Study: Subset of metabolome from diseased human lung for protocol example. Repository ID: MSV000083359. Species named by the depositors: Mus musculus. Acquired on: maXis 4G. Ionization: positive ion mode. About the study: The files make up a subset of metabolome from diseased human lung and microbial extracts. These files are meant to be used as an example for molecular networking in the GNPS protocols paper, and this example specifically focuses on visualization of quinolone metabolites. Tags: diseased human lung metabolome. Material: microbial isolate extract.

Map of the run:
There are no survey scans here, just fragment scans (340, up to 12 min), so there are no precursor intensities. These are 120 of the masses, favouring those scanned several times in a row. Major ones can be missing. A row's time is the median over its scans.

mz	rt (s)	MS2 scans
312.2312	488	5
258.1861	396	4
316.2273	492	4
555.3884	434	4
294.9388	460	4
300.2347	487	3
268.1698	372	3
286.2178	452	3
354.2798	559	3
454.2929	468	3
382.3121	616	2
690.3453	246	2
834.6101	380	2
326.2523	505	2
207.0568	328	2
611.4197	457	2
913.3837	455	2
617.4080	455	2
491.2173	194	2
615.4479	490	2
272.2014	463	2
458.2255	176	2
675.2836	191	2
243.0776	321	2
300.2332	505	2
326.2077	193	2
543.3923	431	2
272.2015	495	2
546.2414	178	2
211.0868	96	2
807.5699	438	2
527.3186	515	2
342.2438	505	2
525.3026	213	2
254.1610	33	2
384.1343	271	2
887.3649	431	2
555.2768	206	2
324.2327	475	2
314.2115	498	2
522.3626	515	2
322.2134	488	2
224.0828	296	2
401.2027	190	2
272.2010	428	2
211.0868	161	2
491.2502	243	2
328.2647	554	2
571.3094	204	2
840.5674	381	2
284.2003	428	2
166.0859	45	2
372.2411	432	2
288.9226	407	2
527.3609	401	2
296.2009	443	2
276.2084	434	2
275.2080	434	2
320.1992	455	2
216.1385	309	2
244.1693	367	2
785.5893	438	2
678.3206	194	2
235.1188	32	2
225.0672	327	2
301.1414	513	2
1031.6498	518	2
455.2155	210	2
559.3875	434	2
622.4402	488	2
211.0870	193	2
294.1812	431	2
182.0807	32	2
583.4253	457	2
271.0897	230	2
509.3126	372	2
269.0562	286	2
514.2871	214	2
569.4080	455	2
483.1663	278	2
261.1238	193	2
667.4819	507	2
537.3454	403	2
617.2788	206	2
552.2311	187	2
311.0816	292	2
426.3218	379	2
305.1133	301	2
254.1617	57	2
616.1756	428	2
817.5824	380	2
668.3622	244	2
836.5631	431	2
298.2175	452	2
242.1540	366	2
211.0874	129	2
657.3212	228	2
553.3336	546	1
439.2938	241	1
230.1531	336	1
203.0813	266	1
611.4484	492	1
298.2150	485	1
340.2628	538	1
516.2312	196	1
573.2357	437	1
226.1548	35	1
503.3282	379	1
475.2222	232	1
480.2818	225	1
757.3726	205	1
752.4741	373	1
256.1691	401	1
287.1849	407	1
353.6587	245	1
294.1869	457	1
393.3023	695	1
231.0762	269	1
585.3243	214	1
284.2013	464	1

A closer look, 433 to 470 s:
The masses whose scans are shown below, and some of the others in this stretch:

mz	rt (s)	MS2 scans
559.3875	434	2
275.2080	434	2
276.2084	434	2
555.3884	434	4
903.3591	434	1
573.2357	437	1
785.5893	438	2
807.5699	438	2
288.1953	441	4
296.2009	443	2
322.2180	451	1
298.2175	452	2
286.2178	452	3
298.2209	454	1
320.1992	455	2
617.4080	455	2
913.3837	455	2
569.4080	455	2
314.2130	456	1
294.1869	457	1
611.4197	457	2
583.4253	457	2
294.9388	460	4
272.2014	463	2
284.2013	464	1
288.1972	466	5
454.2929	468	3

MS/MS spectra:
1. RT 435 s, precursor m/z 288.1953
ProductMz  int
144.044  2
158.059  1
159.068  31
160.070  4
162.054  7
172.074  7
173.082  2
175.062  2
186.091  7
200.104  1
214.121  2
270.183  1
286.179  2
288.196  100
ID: Level 3: related to the [M+H]+ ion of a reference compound, CCCCCCCCCc1c(C)c(O)c2ccccc2[n+]1[O-], with -CH2 (-14.0157 Da). Ion C18H26NO2+, neutral C18H25NO2. Probably one CH2 fewer (demethylated form or lower homolog); the site is not known. The link is tentative.
Peak formulas, by exact mass: m/z 144.044 C9H6NO+; m/z 158.059 C10H8NO+; m/z 162.054 C9H8NO2+; m/z 172.074 C11H10NO+; m/z 186.091 C12H12NO+; m/z 200.104 C13H14NO+ loss of C5H12O; m/z 214.121 C14H16NO+ loss of C4H10O; m/z 270.183 C18H24NO+ loss of H2O; m/z 288.196 C18H26NO2+ precursor

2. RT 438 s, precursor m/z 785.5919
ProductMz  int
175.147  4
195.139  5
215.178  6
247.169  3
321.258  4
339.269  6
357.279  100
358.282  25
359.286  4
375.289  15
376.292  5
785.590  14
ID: The ion is C48H81O8+. Likely class: Steroids and steroid derivatives.
Peak formulas, by exact mass: m/z 195.139 C12H19O2+; m/z 215.178 C16H23+; m/z 339.269 C24H35O+; m/z 357.279 C24H37O2+; m/z 375.289 C24H39O3+; m/z 785.590 C48H81O8+ precursor

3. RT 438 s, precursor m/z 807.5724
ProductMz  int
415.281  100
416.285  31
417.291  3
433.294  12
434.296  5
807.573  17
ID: The ion is C48H80NaO8+. Likely class: Steroids and steroid derivatives.

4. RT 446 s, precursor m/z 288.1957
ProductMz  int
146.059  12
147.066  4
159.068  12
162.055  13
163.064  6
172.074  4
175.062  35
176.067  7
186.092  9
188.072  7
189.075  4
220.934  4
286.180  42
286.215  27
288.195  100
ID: The ion is C18H26NO2+. Likely class: Quinolines and derivatives.
Peak formulas, by exact mass: m/z 146.059 C9H8NO+; m/z 162.055 C9H8NO2+; m/z 172.074 C11H10NO+; m/z 186.092 C12H12NO+; m/z 288.195 C18H26NO2+ precursor

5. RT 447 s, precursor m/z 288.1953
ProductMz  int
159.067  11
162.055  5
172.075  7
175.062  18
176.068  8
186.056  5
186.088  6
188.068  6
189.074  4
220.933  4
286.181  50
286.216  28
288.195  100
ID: The ion is C18H26NO2+.

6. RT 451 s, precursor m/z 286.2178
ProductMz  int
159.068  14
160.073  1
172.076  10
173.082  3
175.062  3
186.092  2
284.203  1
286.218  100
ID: [M+H]+ of C19H27NO; a weak lead is 2-Decyl-1H-quinolin-4-one, CCCCCCCCCCc1cc(=O)c2ccccc2[nH]1 or something close to it. Likely class: Quinolines and derivatives.
Peak formulas, by exact mass: m/z 172.076 C11H10NO+; m/z 186.092 C12H12NO+; m/z 286.218 C19H28NO+ precursor

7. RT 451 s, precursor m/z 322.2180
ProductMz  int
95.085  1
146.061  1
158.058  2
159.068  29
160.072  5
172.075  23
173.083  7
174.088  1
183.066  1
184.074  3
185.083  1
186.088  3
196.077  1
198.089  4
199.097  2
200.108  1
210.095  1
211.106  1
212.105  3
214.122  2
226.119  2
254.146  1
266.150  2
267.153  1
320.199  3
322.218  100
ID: Tentative composition C22H28NO+.
Ranked candidates for C22H27NO [M+H]+: CCC=CCC=CCC=CCCCc1cc(=O)c2ccccc2[nH]1 (in silico), p=0.21; something else, p=0.79
Peak formulas, by exact mass: m/z 95.085 C7H11+; m/z 172.075 C11H10NO+; m/z 196.077 C13H10NO+; m/z 198.089 C13H12NO+; m/z 200.108 C13H14NO+; m/z 212.105 C14H14NO+; m/z 214.122 C14H16NO+; m/z 322.218 C22H28NO+ precursor

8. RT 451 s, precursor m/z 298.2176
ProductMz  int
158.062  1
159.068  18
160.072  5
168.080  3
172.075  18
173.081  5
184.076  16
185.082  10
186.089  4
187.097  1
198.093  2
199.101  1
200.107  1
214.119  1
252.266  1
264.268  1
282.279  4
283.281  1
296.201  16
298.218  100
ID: Formula candidates: C20H28NO+, score 0.90. Top candidate: [M+H]+ of C20H27NO. Under C20H28NO+: assigned product ions: 200.107 C13H14NO+, 198.093 C13H12NO+, 186.089 C12H12NO+, 184.076 C12H10NO+, 172.075 C11H10NO+, 168.080 C12H10N+.

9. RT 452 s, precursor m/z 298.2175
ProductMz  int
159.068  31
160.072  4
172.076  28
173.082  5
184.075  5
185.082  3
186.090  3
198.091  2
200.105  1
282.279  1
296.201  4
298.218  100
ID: [M+H]+ of C20H27NO; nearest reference C(C=CCc1cc(=O)c2ccccc2[nH]1)CCCCCCC, or a close isomer. Chain isomers are possible.
Peak formulas, by exact mass: m/z 172.076 C11H10NO+; m/z 184.075 C12H10NO+; m/z 186.090 C12H12NO+; m/z 198.091 C13H12NO+; m/z 200.105 C13H14NO+ loss of C7H14; m/z 298.218 C20H28NO+ precursor

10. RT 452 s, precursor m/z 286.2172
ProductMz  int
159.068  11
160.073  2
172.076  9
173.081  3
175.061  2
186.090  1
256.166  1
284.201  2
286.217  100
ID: [M+H]+ of C19H27NO; a weak lead is 2-Decyl-1H-quinolin-4-one, CCCCCCCCCCc1cc(=O)c2ccccc2[nH]1 or something close to it. Likely class: Quinolines and derivatives.
Peak formulas, by exact mass: m/z 172.076 C11H10NO+; m/z 186.090 C12H12NO+; m/z 286.217 C19H28NO+ precursor

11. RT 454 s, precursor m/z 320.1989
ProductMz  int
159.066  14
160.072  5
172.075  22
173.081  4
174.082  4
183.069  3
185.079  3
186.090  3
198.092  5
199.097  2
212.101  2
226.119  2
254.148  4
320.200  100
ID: Comes out with scan 9, and the two masses fit one molecule, C20H27NO, as [M+H]+ there and [M+Na]+ here. [M+Na]+ of C20H27NO; a weak lead is CCCCCCCCC=CCc1cc(=O)c2ccccc2[nH]1 or something close to it. Likely class: Quinolines and derivatives. This ion alone may not settle the call.
Peak formulas, by exact mass: m/z 172.075 C11H10NO+; m/z 198.092 C13H12NO+; m/z 226.119 C13H17NNaO+ loss of C7H10; m/z 254.148 C15H21NNaO+ loss of C5H6; m/z 320.200 C20H27NNaO+ precursor

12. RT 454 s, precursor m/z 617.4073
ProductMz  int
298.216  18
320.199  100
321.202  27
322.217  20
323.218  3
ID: Comes out with scan 9, and the two masses fit one molecule, C20H27NO, as [M+H]+ there and [2M+Na]+ here. So this ion is probably C40H54N2NaO2+.
Peak formulas, by exact mass: m/z 322.217 C22H28NO+

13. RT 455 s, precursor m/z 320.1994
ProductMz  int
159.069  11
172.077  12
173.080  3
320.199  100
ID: Elutes with scan 9, and the two masses fit one molecule, C20H27NO, as [M+H]+ there and [M+Na]+ here. [M+Na]+ of C20H27NO; a weak lead is CCCCCCCCC=CCc1cc(=O)c2ccccc2[nH]1 or something close to it. Likely class: Quinolines and derivatives. This ion alone may not settle the call.
Peak formulas, by exact mass: m/z 172.077 C11H10NO+; m/z 320.199 C20H27NNaO+ precursor

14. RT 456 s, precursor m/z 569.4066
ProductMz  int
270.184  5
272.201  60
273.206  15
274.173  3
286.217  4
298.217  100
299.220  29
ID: Formula candidates: C33H53N4O4+, score 0.08.

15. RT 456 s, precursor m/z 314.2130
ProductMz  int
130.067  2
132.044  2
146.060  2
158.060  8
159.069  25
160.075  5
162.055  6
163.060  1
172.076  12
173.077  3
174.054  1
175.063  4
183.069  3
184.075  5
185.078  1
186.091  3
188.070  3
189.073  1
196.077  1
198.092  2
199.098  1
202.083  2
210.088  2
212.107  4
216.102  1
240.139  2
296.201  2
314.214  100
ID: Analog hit: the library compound | CCCCCC=CCc1c(C)c(O)c2ccccc2[n+]1[O-] | [M+H]+ | delta +28.0313 | +C2H4. Formula C20H27NO2, [M+H]+. Treat the relationship as a lead only.
Peak formulas, by exact mass: m/z 132.044 C8H6NO+; m/z 146.060 C9H8NO+; m/z 158.060 C10H8NO+; m/z 162.055 C9H8NO2+; m/z 172.076 C11H10NO+; m/z 174.054 C10H8NO2+; m/z 184.075 C12H10NO+; m/z 186.091 C12H12NO+; m/z 188.070 C11H10NO2+; m/z 198.092 C13H12NO+; m/z 212.107 C14H14NO+; m/z 216.102 C13H14NO2+ loss of C7H14; m/z 240.139 C16H18NO+ loss of C4H10O; m/z 296.201 C20H26NO+ loss of H2O; m/z 314.214 C20H28NO2+ precursor

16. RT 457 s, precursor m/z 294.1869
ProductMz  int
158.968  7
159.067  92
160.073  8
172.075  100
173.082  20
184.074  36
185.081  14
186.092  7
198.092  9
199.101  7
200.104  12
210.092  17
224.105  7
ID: Formula only (level 4): C20H23NO, [M+H]+.
Peak formulas, by exact mass: m/z 172.075 C11H10NO+; m/z 186.092 C12H12NO+; m/z 198.092 C13H12NO+ loss of C7H12; m/z 210.092 C14H12NO+ loss of C6H12; m/z 224.105 C15H14NO+ loss of C5H10

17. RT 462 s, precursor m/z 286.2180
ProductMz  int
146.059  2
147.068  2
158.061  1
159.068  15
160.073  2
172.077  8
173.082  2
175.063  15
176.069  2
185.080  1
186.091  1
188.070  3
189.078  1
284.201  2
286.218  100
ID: The ion is C19H28NO+. Likely class: Quinolines and derivatives.
Peak formulas, by exact mass: m/z 146.059 C9H8NO+; m/z 158.061 C10H8NO+; m/z 172.077 C11H10NO+; m/z 186.091 C12H12NO+; m/z 286.218 C19H28NO+ precursor

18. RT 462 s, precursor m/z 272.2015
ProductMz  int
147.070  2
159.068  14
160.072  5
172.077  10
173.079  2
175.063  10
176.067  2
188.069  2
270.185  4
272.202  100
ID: Reads as calcium adduct ion (CaC14H32O2+).

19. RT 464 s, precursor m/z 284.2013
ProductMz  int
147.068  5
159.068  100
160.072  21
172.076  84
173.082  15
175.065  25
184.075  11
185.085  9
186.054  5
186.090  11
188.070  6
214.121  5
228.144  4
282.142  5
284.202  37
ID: C19H26NO+; most likely C19H25NO as [M+H]+. No structure assigned. Likely class: Quinolines and derivatives.
Ranked candidates for C19H25NO [M+H]+: CCCCCCCC=CCc1cc(=O)c2ccccc2[nH]1 (in silico), p=0.10; something else, p=0.90
Peak formulas, by exact mass: m/z 172.076 C11H10NO+; m/z 184.075 C12H10NO+; m/z 186.090 C12H12NO+ loss of C7H14; m/z 214.121 C14H16NO+ loss of C5H10; m/z 284.202 C19H26NO+ precursor

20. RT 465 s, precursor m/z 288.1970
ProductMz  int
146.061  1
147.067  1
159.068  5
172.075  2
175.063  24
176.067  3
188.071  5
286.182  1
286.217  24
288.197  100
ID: The ion is C18H26NO2+. Likely class: Quinolines and derivatives.
Peak formulas, by exact mass: m/z 172.075 C11H10NO+; m/z 188.071 C11H10NO2+; m/z 288.197 C18H26NO2+ precursor

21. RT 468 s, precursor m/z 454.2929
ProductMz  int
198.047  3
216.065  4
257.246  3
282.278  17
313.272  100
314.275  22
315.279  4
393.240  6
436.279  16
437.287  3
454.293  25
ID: Level 3: LPE 16:0 | C21H44NO7P | [M+H]+. Branching and the place of the chain on the backbone are not determined.
Peak formulas, by exact mass: m/z 282.278 C18H36NO+; m/z 313.272 C19H37O3+; m/z 393.240 C19H38O6P+ loss of C2H7NO; m/z 436.279 C21H43NO6P+ loss of H2O; m/z 454.293 C21H45NO7P+ precursor

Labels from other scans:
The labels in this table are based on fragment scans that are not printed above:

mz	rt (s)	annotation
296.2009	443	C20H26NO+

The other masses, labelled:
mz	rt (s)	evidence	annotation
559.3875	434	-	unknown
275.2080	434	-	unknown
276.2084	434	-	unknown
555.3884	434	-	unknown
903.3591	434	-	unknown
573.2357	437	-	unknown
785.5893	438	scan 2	C48H81O8+
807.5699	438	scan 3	C48H80NaO8+
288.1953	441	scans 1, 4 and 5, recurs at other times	probably C18H25NO2 [M+H]+ (perhaps background, or a peak's tail)
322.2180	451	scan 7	tentatively C22H28NO+
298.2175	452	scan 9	tentatively CCCCCCCCC=CCc1cc(=O)c2ccccc2[nH]1 or an isomer, C20H27NO [M+H]+
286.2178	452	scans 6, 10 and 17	tentatively 2-Decyl-1H-quinolin-4-one or an isomer, C19H27NO [M+H]+
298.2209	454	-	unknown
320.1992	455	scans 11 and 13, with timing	probably [M+Na]+ of the molecule that gives 298.2175 (tentatively CCCCCCCCC=CCc1cc(=O)c2ccccc2[nH]1 or an isomer)
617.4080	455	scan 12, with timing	probably [2M+Na]+ of the molecule that gives 298.2175 (tentatively CCCCCCCCC=CCc1cc(=O)c2ccccc2[nH]1 or an isomer)
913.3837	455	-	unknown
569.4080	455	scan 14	unknown
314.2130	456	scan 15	probably C20H27NO2 [M+H]+
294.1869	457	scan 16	probably C20H23NO [M+H]+
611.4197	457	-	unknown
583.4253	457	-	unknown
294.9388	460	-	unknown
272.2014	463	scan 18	probably a calcium adduct ion
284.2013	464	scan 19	probably C19H25NO [M+H]+
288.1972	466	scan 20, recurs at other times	C18H26NO2+ (perhaps background, or a peak's tail)
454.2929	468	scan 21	LPE 16:0, C21H44NO7P [M+H]+

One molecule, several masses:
- At 452 s, 3 masses probably come from one molecule, tentatively CCCCCCCCC=CCc1cc(=O)c2ccccc2[nH]1 or an isomer (C20H27NO): 298.2175 [M+H]+, 320.1992 [M+Na]+ and 617.4080 [2M+Na]+.